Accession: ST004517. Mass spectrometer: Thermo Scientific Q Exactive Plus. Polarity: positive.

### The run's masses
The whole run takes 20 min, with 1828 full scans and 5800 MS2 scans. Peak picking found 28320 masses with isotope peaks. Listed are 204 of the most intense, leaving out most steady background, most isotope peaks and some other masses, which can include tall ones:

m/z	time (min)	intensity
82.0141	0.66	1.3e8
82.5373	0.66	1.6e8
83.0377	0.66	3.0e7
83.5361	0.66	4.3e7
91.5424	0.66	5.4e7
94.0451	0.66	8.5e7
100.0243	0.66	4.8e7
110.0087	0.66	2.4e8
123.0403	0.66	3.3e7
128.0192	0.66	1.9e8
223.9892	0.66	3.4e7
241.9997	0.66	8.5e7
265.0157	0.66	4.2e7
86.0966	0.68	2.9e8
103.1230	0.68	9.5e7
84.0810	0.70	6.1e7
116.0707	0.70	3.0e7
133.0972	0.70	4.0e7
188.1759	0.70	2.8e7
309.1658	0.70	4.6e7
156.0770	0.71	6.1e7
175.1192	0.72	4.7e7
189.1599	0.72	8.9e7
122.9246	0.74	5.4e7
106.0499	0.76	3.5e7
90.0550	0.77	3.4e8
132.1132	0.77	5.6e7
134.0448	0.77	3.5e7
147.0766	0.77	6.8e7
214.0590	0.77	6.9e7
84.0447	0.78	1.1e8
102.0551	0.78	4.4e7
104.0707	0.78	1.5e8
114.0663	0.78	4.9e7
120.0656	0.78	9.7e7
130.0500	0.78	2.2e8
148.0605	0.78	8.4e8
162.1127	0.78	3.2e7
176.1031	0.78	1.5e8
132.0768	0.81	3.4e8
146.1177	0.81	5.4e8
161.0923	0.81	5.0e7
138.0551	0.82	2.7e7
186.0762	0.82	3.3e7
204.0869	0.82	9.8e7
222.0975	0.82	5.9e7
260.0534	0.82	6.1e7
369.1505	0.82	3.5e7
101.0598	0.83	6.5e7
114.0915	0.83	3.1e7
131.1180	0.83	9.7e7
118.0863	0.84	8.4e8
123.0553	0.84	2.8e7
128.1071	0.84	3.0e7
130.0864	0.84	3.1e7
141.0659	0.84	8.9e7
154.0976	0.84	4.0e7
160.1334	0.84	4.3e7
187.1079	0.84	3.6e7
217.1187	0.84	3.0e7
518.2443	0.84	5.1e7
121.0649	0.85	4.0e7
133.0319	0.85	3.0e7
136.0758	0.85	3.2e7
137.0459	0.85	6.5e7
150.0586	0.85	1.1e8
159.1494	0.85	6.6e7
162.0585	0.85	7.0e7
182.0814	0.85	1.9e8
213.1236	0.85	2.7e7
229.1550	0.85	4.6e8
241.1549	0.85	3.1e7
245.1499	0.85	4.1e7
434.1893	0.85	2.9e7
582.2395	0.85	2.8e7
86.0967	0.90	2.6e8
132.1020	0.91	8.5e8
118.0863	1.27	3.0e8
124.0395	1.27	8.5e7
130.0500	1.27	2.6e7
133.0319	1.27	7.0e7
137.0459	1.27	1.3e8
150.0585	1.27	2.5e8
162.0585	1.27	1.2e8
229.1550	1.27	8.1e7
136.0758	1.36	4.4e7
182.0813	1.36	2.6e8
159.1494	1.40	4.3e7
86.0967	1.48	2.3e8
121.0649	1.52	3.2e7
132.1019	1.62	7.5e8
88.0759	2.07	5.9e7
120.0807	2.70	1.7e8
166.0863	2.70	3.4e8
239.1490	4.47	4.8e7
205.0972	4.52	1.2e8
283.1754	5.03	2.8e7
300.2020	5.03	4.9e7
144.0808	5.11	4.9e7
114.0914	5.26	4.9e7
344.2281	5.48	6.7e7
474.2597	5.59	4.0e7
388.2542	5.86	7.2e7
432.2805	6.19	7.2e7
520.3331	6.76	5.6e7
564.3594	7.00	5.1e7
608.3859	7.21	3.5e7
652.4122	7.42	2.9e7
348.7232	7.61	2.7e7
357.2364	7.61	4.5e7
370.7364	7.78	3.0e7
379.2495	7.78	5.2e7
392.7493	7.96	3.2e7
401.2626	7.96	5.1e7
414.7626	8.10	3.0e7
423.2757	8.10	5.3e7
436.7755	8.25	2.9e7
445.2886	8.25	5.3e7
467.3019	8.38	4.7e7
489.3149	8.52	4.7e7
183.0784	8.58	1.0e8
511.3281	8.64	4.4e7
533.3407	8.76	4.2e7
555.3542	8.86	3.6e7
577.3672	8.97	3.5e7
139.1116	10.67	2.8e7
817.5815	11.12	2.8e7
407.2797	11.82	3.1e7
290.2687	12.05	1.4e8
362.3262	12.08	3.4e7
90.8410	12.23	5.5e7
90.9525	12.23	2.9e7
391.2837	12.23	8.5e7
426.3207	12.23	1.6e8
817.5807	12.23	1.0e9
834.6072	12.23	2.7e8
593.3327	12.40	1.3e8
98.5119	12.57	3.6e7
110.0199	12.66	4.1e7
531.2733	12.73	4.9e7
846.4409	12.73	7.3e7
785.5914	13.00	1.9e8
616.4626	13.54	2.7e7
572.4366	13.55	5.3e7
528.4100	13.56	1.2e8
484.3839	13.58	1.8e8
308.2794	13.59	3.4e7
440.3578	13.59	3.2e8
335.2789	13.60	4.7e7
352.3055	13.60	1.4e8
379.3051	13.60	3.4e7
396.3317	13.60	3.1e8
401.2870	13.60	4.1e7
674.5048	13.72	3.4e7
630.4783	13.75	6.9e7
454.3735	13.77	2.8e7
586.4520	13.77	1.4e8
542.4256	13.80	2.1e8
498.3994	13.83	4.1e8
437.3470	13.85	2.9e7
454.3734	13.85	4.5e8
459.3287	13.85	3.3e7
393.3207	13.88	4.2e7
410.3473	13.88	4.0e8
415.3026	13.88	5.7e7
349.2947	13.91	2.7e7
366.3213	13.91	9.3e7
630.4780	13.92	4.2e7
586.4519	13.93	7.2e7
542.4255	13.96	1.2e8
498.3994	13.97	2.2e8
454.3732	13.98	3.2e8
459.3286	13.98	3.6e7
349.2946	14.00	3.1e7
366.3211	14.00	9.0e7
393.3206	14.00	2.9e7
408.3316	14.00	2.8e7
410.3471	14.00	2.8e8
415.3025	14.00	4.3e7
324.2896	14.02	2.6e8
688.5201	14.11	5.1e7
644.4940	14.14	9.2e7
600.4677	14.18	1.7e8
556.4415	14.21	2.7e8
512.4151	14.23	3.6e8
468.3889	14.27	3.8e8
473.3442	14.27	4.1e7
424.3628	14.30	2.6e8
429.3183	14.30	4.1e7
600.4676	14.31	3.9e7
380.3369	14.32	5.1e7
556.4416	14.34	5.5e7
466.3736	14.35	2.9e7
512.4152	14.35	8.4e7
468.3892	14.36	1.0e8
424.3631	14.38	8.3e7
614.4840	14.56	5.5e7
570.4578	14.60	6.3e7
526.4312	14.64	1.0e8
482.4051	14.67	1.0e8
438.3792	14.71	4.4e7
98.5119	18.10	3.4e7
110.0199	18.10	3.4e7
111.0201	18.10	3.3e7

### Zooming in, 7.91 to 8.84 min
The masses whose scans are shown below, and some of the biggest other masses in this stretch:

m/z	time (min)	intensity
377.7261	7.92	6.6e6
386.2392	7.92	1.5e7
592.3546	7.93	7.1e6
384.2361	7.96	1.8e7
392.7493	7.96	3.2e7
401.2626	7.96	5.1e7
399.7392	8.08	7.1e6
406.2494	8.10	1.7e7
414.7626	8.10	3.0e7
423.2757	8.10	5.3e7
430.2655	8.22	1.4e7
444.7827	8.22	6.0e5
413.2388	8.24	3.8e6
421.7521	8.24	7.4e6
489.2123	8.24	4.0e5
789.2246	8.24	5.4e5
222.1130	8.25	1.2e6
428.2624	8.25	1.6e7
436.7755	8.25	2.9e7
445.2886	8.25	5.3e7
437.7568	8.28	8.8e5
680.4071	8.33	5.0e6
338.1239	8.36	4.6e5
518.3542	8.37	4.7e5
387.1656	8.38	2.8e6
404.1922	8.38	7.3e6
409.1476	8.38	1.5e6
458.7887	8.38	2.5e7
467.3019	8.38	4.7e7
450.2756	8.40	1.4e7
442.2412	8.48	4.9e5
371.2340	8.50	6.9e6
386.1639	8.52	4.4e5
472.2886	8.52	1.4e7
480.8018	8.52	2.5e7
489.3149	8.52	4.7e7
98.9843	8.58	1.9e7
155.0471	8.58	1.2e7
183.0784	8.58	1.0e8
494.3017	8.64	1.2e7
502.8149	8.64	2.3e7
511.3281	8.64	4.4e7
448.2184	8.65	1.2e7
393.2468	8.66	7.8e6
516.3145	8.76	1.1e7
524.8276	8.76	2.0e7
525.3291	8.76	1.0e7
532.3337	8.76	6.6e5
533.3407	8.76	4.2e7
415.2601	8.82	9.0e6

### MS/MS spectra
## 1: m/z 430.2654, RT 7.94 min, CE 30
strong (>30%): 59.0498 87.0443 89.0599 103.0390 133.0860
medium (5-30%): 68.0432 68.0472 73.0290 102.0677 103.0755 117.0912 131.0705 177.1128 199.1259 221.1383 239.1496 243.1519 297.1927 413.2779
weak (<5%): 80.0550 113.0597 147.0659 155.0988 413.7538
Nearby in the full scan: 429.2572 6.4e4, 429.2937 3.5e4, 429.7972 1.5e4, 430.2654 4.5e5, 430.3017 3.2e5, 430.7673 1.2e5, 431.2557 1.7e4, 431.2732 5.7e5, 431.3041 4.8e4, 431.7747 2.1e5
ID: C18H40NO10+; most likely C18H36O10 as [M+NH4]+. No structure assigned. A better scan would help confirm this. Estimated probability 0.86. The spectrum may be mixed.
Peak formulas, by exact mass:
- 239.1496 C10H23O6+
- 221.1383 C10H21O5+
- 177.1128 C8H17O4+
- 147.0659 C6H11O4+
- 131.0705 C6H11O3+
- 117.0912 C6H13O2+
- 113.0597 C6H9O2+
- 103.0755 C5H11O2+
- 103.0390 C4H7O3+
- 89.0599 C4H9O2+
- 87.0443 C4H7O2+
- 73.0290 C3H5O2+
- 59.0498 C3H7O+
Ranked candidates for C18H36O10 [M+NH4]+:
- COC(=O)CCOCCOCCOCCOCCOCCOCCOCCO 10%
- O=CCOCCOCCOCCOCCOCCOCCOCCOCCO (in silico) 4%
- other 86%

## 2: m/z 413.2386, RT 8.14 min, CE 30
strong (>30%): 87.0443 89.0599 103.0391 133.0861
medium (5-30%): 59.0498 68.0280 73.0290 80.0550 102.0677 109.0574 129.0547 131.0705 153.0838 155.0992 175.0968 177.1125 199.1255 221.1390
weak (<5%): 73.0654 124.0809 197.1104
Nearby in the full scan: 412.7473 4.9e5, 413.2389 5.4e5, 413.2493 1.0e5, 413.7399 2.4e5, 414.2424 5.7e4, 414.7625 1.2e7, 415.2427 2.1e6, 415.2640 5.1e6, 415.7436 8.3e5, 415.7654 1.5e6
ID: C18H37O10+; most likely C18H36O10 as [M+H]+. No structure assigned. Estimated probability 0.91.
Peak formulas, by exact mass:
- 221.1390 C10H21O5+
- 177.1125 C8H17O4+
- 175.0968 C8H15O4+
- 131.0705 C6H11O3+
- 129.0547 C6H9O3+
- 103.0391 C4H7O3+
- 89.0599 C4H9O2+
- 87.0443 C4H7O2+
- 73.0654 C4H9O+
- 73.0290 C3H5O2+
- 59.0498 C3H7O+
Ranked candidates for C18H36O10 [M+H]+:
- CCOC(=O)COCCOCCOCCOCCOCCOCCOCCO 6%
- COC(=O)CCOCCOCCOCCOCCOCCOCCOCCO 4%
- OCCOCCOC=COCCOCCOCCOCCOCCOCCO (in silico) 3%
- other 87%

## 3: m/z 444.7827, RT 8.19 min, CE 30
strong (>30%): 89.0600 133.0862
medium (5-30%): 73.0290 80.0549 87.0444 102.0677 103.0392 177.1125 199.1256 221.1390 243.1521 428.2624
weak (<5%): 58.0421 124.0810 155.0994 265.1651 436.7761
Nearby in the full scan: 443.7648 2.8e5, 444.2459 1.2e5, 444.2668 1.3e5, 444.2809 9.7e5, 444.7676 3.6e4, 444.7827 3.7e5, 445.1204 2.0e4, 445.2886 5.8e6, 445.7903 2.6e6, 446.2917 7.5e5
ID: Small ions: 103.0392 C4H7O3+, 89.0600 C4H9O2+, 87.0444 C4H7O2+, 73.0290 C3H5O2+. Possible markers: 89.0600 (polyethylene glycol unit). The spectrum may be mixed.

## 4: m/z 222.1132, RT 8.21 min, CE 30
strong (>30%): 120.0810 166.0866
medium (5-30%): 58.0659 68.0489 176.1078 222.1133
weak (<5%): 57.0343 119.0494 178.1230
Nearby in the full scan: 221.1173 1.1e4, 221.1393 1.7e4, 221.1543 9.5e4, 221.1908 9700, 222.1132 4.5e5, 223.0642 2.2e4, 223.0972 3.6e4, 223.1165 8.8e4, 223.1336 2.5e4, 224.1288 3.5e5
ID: [M+H]+ of C12H15NO3; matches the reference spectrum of c1ccccc1CC(NC(=O)CC)C(=O)O.
Peak formulas, by exact mass:
- 222.1133 precursor
- 176.1078 C11H14NO+
- 166.0866 C9H12NO2+ from *NC(Cc1ccccc1)C(=O)O
- 120.0810 C8H10N+ phenylalanine immonium
- 57.0343 C3H5O+

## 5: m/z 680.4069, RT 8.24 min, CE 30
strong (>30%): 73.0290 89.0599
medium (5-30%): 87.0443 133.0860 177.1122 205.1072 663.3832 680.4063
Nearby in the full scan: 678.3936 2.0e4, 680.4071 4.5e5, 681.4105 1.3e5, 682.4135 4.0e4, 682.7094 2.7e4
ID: C29H62NO16+; most likely C29H58O16 as [M+NH4]+. No structure assigned. Estimated probability 0.90. Class: Carboxylic acids and derivatives.
Peak formulas, by exact mass:
- 680.4063 precursor
- 663.3832 C29H59O16+
- 205.1072 C9H17O5+
- 177.1122 C8H17O4+
- 89.0599 C4H9O2+
- 87.0443 C4H7O2+
- 73.0290 C3H5O2+
Ranked candidates for C29H58O16 [M+NH4]+:
- O=COCCOCCOCCOCCOCCOCCOCCOCCOCCOCCOCCOCCOCCOCCO (in silico) 18%
- O=C(O)CCOCCOCCOCCOCCOCCOCCOCCOCCOCCOCCOCCOCCOCCO 7%
- COC(=O)COCCOCCOCCOCCOCCOCCOCCOCCOCCOCCOCCOCCOCCO 4%
- other 71%

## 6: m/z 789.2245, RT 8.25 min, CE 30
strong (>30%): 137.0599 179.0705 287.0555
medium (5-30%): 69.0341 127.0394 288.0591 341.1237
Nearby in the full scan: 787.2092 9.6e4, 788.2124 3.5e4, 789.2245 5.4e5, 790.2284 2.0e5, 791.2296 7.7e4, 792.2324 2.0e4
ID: Tentative composition C37H41O19+. Estimated probability 0.87.
Peak formulas, by exact mass:
- 341.1237 C16H21O8+
- 287.0555 C15H11O6+
- 179.0705 C10H11O3+
- 137.0599 C8H9O2+
- 127.0394 C6H7O3+
- 69.0341 C4H5O+

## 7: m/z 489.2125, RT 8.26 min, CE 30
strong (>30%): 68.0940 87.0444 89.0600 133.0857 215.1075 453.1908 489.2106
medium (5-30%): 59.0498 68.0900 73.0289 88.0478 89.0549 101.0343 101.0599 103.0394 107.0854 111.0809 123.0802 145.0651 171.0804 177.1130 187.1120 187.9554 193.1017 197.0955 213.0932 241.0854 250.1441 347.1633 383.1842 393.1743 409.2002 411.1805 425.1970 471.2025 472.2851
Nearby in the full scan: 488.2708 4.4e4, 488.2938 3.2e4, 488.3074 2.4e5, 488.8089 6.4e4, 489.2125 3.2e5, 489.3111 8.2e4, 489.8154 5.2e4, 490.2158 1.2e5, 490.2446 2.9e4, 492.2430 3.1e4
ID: Tentative composition C26H33O9+. Estimated probability 0.79.
Peak formulas, by exact mass:
- 489.2106 precursor
- 471.2025 C26H31O8+
- 453.1908 C26H29O7+
- 425.1970 C25H29O6+
- 411.1805 C24H27O6+
- 409.2002 C25H29O5+
- 383.1842 C23H27O5+
- 347.1633 C23H23O3+
- 241.0854 C15H13O3+
- 215.1075 C14H15O2+
- 197.0955 C14H13O+
- 193.1017 C15H13+
- 187.1120 C13H15O+
- 177.1130 C8H17O4+
- 171.0804 C12H11O+
- 145.0651 C10H9O+
- 123.0802 C8H11O+
- 111.0809 C7H11O+
- 107.0854 C8H11+
- 103.0394 C4H7O3+
- 101.0599 C5H9O2+
- 89.0600 C4H9O2+
- 87.0444 C4H7O2+
- 73.0289 C3H5O2+
- 59.0498 C3H7O+

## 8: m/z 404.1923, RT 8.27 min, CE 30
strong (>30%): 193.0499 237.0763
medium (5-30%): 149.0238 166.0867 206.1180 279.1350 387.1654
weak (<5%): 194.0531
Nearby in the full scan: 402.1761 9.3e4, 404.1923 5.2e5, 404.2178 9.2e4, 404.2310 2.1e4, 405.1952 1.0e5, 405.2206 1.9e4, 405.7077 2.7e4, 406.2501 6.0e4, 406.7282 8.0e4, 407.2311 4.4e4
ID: Tentatively O=C(OCCOCCO)c1ccccc1C(=O)OCCOCCOCCO or a related isomer (C18H26O9, [M+NH4]+). Estimated probability 0.51.
Peak formulas, by exact mass:
- 387.1654 C18H27O9+
- 206.1180 C12H16NO2+
- 193.0499 C10H9O4+
- 166.0867 C9H12NO2+
- 149.0238 C8H5O3+
Ranked candidates for C18H26O9 [M+NH4]+:
- O=C(OCCOCCO)c1ccccc1C(=O)OCCOCCOCCO 24%
- O=C(OCCOCCO)c1ccc(C(=O)OCCOCCOCCO)cc1 (in silico) 3%
- other 73%

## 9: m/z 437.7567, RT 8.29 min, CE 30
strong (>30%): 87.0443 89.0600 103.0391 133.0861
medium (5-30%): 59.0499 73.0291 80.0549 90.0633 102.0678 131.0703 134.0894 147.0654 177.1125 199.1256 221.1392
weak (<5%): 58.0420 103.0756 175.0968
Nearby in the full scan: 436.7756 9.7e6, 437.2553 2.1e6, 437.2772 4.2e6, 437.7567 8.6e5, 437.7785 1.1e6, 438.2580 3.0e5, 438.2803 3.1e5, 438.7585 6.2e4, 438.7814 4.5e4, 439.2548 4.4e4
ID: Small ions: 131.0703 C6H11O3+, 103.0391 C4H7O3+, 89.0600 C4H9O2+, 87.0443 C4H7O2+, 73.0291 C3H5O2+, 59.0499 C3H7O+. Possible markers: 89.0600 (polyethylene glycol unit). The spectrum may be mixed.

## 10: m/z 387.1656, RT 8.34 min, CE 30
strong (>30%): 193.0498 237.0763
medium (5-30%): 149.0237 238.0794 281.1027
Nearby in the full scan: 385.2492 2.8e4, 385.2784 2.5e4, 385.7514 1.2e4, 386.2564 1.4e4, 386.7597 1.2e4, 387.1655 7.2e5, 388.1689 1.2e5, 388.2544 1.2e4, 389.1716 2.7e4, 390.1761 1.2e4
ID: Comes out with scan 8, and the two masses fit one molecule, C18H26O9, as [M+NH4]+ there and [M+H]+ here. That would make the ion C18H27O9+.
Peak formulas, by exact mass:
- 281.1027 C14H17O6+
- 237.0763 C12H13O5+
- 193.0498 C10H9O4+
- 149.0237 C8H5O3+
Ranked candidates for C18H26O9 [M+H]+:
- O=C(OCCOCCO)c1ccccc1C(=O)OCCOCCOCCO 33%
- O=C(OCCOCCO)c1ccc(C(=O)OCCOCCOCCO)cc1 (in silico) 9%
- other 58%

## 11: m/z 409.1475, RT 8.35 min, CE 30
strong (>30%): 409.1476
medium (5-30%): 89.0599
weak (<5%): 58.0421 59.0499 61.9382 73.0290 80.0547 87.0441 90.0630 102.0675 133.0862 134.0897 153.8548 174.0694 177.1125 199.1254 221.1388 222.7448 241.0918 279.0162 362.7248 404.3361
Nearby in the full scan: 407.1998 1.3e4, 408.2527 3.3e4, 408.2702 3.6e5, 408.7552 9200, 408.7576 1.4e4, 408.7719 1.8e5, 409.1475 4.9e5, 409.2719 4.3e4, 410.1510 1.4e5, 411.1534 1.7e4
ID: Comes out with scan 8, and the two masses fit one molecule, C18H26O9, as [M+NH4]+ there and [M+Na]+ here. So this ion is probably C18H26NaO9+.
Peak formulas, by exact mass:
- 409.1476 precursor
- 241.0918 C8H17O8+
- 221.1388 C10H21O5+
- 177.1125 C8H17O4+
- 89.0599 C4H9O2+
- 87.0441 C4H7O2+
- 73.0290 C3H5O2+
- 59.0499 C3H7O+

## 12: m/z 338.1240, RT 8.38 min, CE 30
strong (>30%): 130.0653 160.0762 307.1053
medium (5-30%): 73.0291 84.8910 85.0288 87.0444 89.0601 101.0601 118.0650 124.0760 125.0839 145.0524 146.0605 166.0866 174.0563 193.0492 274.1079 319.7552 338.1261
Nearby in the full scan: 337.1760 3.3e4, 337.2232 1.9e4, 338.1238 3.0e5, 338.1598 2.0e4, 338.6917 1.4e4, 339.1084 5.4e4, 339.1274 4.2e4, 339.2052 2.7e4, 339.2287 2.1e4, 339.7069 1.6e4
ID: Tentative composition C16H20NO7+. Estimated probability 0.69.
Peak formulas, by exact mass:
- 338.1261 precursor
- 307.1053 C15H17NO6+•
- 274.1079 C15H16NO4+
- 193.0492 C10H9O4+
- 166.0866 C9H12NO2+
- 160.0762 C10H10NO+
- 146.0605 C9H8NO+
- 130.0653 C9H8N+
- 124.0760 C7H10NO+
- 118.0650 C8H8N+
- 101.0601 C5H9O2+
- 89.0601 C4H9O2+
- 87.0444 C4H7O2+
- 85.0288 C4H5O2+
- 73.0291 C3H5O2+

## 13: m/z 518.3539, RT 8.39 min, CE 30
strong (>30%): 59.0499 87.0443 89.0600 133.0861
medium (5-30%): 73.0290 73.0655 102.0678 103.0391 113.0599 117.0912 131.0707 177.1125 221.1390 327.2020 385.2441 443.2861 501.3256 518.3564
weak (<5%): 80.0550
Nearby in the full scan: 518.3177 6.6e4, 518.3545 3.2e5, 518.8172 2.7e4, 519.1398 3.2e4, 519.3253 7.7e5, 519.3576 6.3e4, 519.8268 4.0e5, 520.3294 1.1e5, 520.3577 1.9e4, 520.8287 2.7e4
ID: C23H52NO11+; most likely C23H48O11 as [M+NH4]+. No structure assigned. Estimated probability 0.95.
Peak formulas, by exact mass:
- 518.3564 precursor
- 501.3256 C23H49O11+
- 443.2861 C20H43O10+
- 385.2441 C17H37O9+
- 327.2020 C14H31O8+
- 221.1390 C10H21O5+
- 177.1125 C8H17O4+
- 131.0707 C6H11O3+
- 117.0912 C6H13O2+
- 113.0599 C6H9O2+
- 103.0391 C4H7O3+
- 89.0600 C4H9O2+
- 87.0443 C4H7O2+
- 73.0655 C4H9O+
- 73.0290 C3H5O2+
- 59.0499 C3H7O+
Ranked candidates for C23H48O11 [M+NH4]+:
- CC(CO)OCC(C)OCC(C)OCCOCCOCCOCCOCCOCCOCCO (in silico) 16%
- other 84%

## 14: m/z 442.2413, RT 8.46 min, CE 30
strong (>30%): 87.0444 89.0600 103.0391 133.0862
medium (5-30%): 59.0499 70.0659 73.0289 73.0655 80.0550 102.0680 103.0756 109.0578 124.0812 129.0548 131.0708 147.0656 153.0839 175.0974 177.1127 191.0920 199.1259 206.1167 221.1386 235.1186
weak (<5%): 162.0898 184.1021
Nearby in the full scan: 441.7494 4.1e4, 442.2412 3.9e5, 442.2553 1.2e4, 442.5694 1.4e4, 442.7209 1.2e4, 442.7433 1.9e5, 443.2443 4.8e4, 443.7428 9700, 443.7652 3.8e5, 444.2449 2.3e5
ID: Small ions: 131.0708 C6H11O3+, 129.0548 C6H9O3+, 103.0756 C5H11O2+, 103.0391 C4H7O3+, 89.0600 C4H9O2+, 87.0444 C4H7O2+, 73.0655 C4H9O+, 73.0289 C3H5O2+, 70.0659 C4H8N+, 59.0499 C3H7O+. Possible markers: 89.0600 (polyethylene glycol unit). Candidate ion formulas, none certain: C17H36N3O10+ 0.31.

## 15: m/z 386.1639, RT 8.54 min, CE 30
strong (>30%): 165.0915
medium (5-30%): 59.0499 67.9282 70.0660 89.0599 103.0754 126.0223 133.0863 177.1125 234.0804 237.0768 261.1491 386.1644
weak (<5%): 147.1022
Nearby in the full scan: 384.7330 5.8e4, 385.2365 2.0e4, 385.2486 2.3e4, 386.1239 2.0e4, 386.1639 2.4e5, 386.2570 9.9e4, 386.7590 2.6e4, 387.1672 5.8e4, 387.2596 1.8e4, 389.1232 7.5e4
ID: [M+H]+ of C18H27NO6S; best candidate, uncertain: alpha-CEHC taurine, Cc1c(C)c2c(c(C)c1O)CCC(C)(CCC(=O)NCCS(=O)(=O)O)O2. A better scan would help confirm this. Estimated probability 0.62.
Peak formulas, by exact mass:
- 386.1644 precursor
- 261.1491 C16H21O3+
- 237.0768 C12H13O5+
- 234.0804 C9H16NO4S+
- 177.1125 C8H17O4+
- 165.0915 C10H13O2+
- 147.1022 C7H15O3+
- 126.0223 C2H8NO3S+
- 103.0754 C5H11O2+
- 89.0599 C4H9O2+
- 70.0660 C4H8N+
- 59.0499 C3H7O+
Ranked candidates for C18H27NO6S [M+H]+:
- alpha-CEHC taurine, Cc1c(C)c2c(c(C)c1O)CCC(C)(CCC(=O)NCCS(=O)(=O)O)O2 62%
- other 38%

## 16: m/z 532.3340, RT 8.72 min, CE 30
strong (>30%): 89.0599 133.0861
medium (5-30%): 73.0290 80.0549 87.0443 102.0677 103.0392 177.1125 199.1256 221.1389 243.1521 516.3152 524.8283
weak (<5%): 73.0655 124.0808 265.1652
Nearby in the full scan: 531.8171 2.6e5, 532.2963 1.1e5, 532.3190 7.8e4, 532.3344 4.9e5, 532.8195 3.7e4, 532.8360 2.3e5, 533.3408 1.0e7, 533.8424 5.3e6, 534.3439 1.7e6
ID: Small ions: 103.0392 C4H7O3+, 89.0599 C4H9O2+, 87.0443 C4H7O2+, 73.0290 C3H5O2+. Possible markers: 89.0599 (polyethylene glycol unit). The spectrum may be mixed.

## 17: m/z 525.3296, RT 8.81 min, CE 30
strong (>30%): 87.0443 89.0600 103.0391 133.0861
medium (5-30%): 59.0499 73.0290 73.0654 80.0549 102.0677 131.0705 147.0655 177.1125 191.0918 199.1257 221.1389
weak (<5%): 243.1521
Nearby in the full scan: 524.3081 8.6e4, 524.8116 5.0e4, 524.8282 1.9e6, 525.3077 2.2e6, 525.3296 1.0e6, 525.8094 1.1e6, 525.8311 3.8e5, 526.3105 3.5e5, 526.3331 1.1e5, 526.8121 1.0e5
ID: Small ions: 131.0705 C6H11O3+, 103.0391 C4H7O3+, 89.0600 C4H9O2+, 87.0443 C4H7O2+, 73.0654 C4H9O+, 73.0290 C3H5O2+, 59.0499 C3H7O+. Possible markers: 89.0600 (polyethylene glycol unit). Candidate ion formulas, none certain: C23H49N4O7S+ 0.16. The spectrum may be mixed.

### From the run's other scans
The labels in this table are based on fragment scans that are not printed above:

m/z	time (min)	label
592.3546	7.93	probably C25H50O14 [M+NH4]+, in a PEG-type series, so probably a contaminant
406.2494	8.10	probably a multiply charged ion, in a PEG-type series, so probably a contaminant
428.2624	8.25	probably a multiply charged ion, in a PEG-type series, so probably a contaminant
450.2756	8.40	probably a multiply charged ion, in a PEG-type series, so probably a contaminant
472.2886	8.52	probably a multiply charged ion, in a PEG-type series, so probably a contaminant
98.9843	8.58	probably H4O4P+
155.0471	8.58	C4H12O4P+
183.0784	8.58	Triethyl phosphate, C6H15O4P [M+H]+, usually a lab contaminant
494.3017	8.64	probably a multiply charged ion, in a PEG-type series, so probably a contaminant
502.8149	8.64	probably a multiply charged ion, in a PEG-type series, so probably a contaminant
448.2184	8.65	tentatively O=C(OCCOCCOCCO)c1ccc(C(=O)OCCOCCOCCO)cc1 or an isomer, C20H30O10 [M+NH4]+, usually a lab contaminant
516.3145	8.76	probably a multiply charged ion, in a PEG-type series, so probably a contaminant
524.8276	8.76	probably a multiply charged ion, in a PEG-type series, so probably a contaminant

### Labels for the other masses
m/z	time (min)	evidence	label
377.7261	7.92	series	probably an ethoxylated polymer, in a series with steps of C2H4O
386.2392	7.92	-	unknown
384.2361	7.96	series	probably an ethoxylated polymer, in a series with steps of C2H4O
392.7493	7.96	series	probably an ethoxylated polymer, in a series with steps of C2H4O
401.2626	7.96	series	probably an ethoxylated polymer, in a series with steps of C2H4O
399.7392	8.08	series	probably an ethoxylated polymer, in a series with steps of C2H4O
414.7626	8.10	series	probably an ethoxylated polymer, in a series with steps of C2H4O
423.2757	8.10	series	probably an ethoxylated polymer, in a series with steps of C2H4O
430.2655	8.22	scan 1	probably C18H36O10 [M+NH4]+ (the spectrum may be mixed)
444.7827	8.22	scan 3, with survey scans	probably an isotope peak of 444.2811
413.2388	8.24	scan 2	probably C18H36O10 [M+H]+, in a PEG-type series, so probably a contaminant
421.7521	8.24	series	probably an ethoxylated polymer, in a series with steps of C2H4O
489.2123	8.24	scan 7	tentatively C26H33O9+
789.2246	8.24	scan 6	tentatively C37H41O19+
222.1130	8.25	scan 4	putatively CCC(=O)NC(Cc1ccccc1)C(=O)O, C12H15NO3 [M+H]+
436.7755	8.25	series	probably an ethoxylated polymer, in a series with steps of C2H4O
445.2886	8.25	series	probably an ethoxylated polymer, in a series with steps of C2H4O
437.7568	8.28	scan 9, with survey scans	probably an isotope peak of 437.2553
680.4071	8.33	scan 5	probably C29H58O16 [M+NH4]+, in a PEG-type series, so probably a contaminant
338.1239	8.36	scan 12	tentatively C16H20NO7+
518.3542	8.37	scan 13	probably C23H48O11 [M+NH4]+
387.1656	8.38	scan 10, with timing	probably [M+H]+ of the molecule that gives 404.1922 (tentatively O=C(OCCOCCO)c1ccccc1C(=O)OCCOCCOCCO or an isomer), usually a lab contaminant
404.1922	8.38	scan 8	tentatively O=C(OCCOCCO)c1ccccc1C(=O)OCCOCCOCCO or an isomer, C18H26O9 [M+NH4]+, usually a lab contaminant
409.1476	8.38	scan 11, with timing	probably [M+Na]+ of the molecule that gives 404.1922 (tentatively O=C(OCCOCCO)c1ccccc1C(=O)OCCOCCOCCO or an isomer), usually a lab contaminant
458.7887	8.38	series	probably an ethoxylated polymer, in a series with steps of C2H4O
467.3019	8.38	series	probably an ethoxylated polymer, in a series with steps of C2H4O
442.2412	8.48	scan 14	unknown
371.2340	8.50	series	probably an ethoxylated polymer, in a series with steps of C2H4O
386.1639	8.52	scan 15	tentatively alpha-CEHC taurine, C18H27NO6S [M+H]+
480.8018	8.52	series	probably an ethoxylated polymer, in a series with steps of C2H4O
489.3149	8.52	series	probably an ethoxylated polymer, in a series with steps of C2H4O
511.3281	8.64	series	probably an ethoxylated polymer, in a series with steps of C2H4O
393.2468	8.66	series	probably an ethoxylated polymer, in a series with steps of C2H4O
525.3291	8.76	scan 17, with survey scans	probably an isotope peak of 524.8276
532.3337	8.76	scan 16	unknown
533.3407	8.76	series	probably an ethoxylated polymer, in a series with steps of C2H4O
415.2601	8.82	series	probably an ethoxylated polymer, in a series with steps of C2H4O

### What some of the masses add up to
- At 8.38 min, 3 masses probably come from one molecule, tentatively O=C(OCCOCCO)c1ccccc1C(=O)OCCOCCOCCO or an isomer (C18H26O9), usually a lab contaminant: 404.1922 [M+NH4]+, 387.1656 [M+H]+ and 409.1476 [M+Na]+.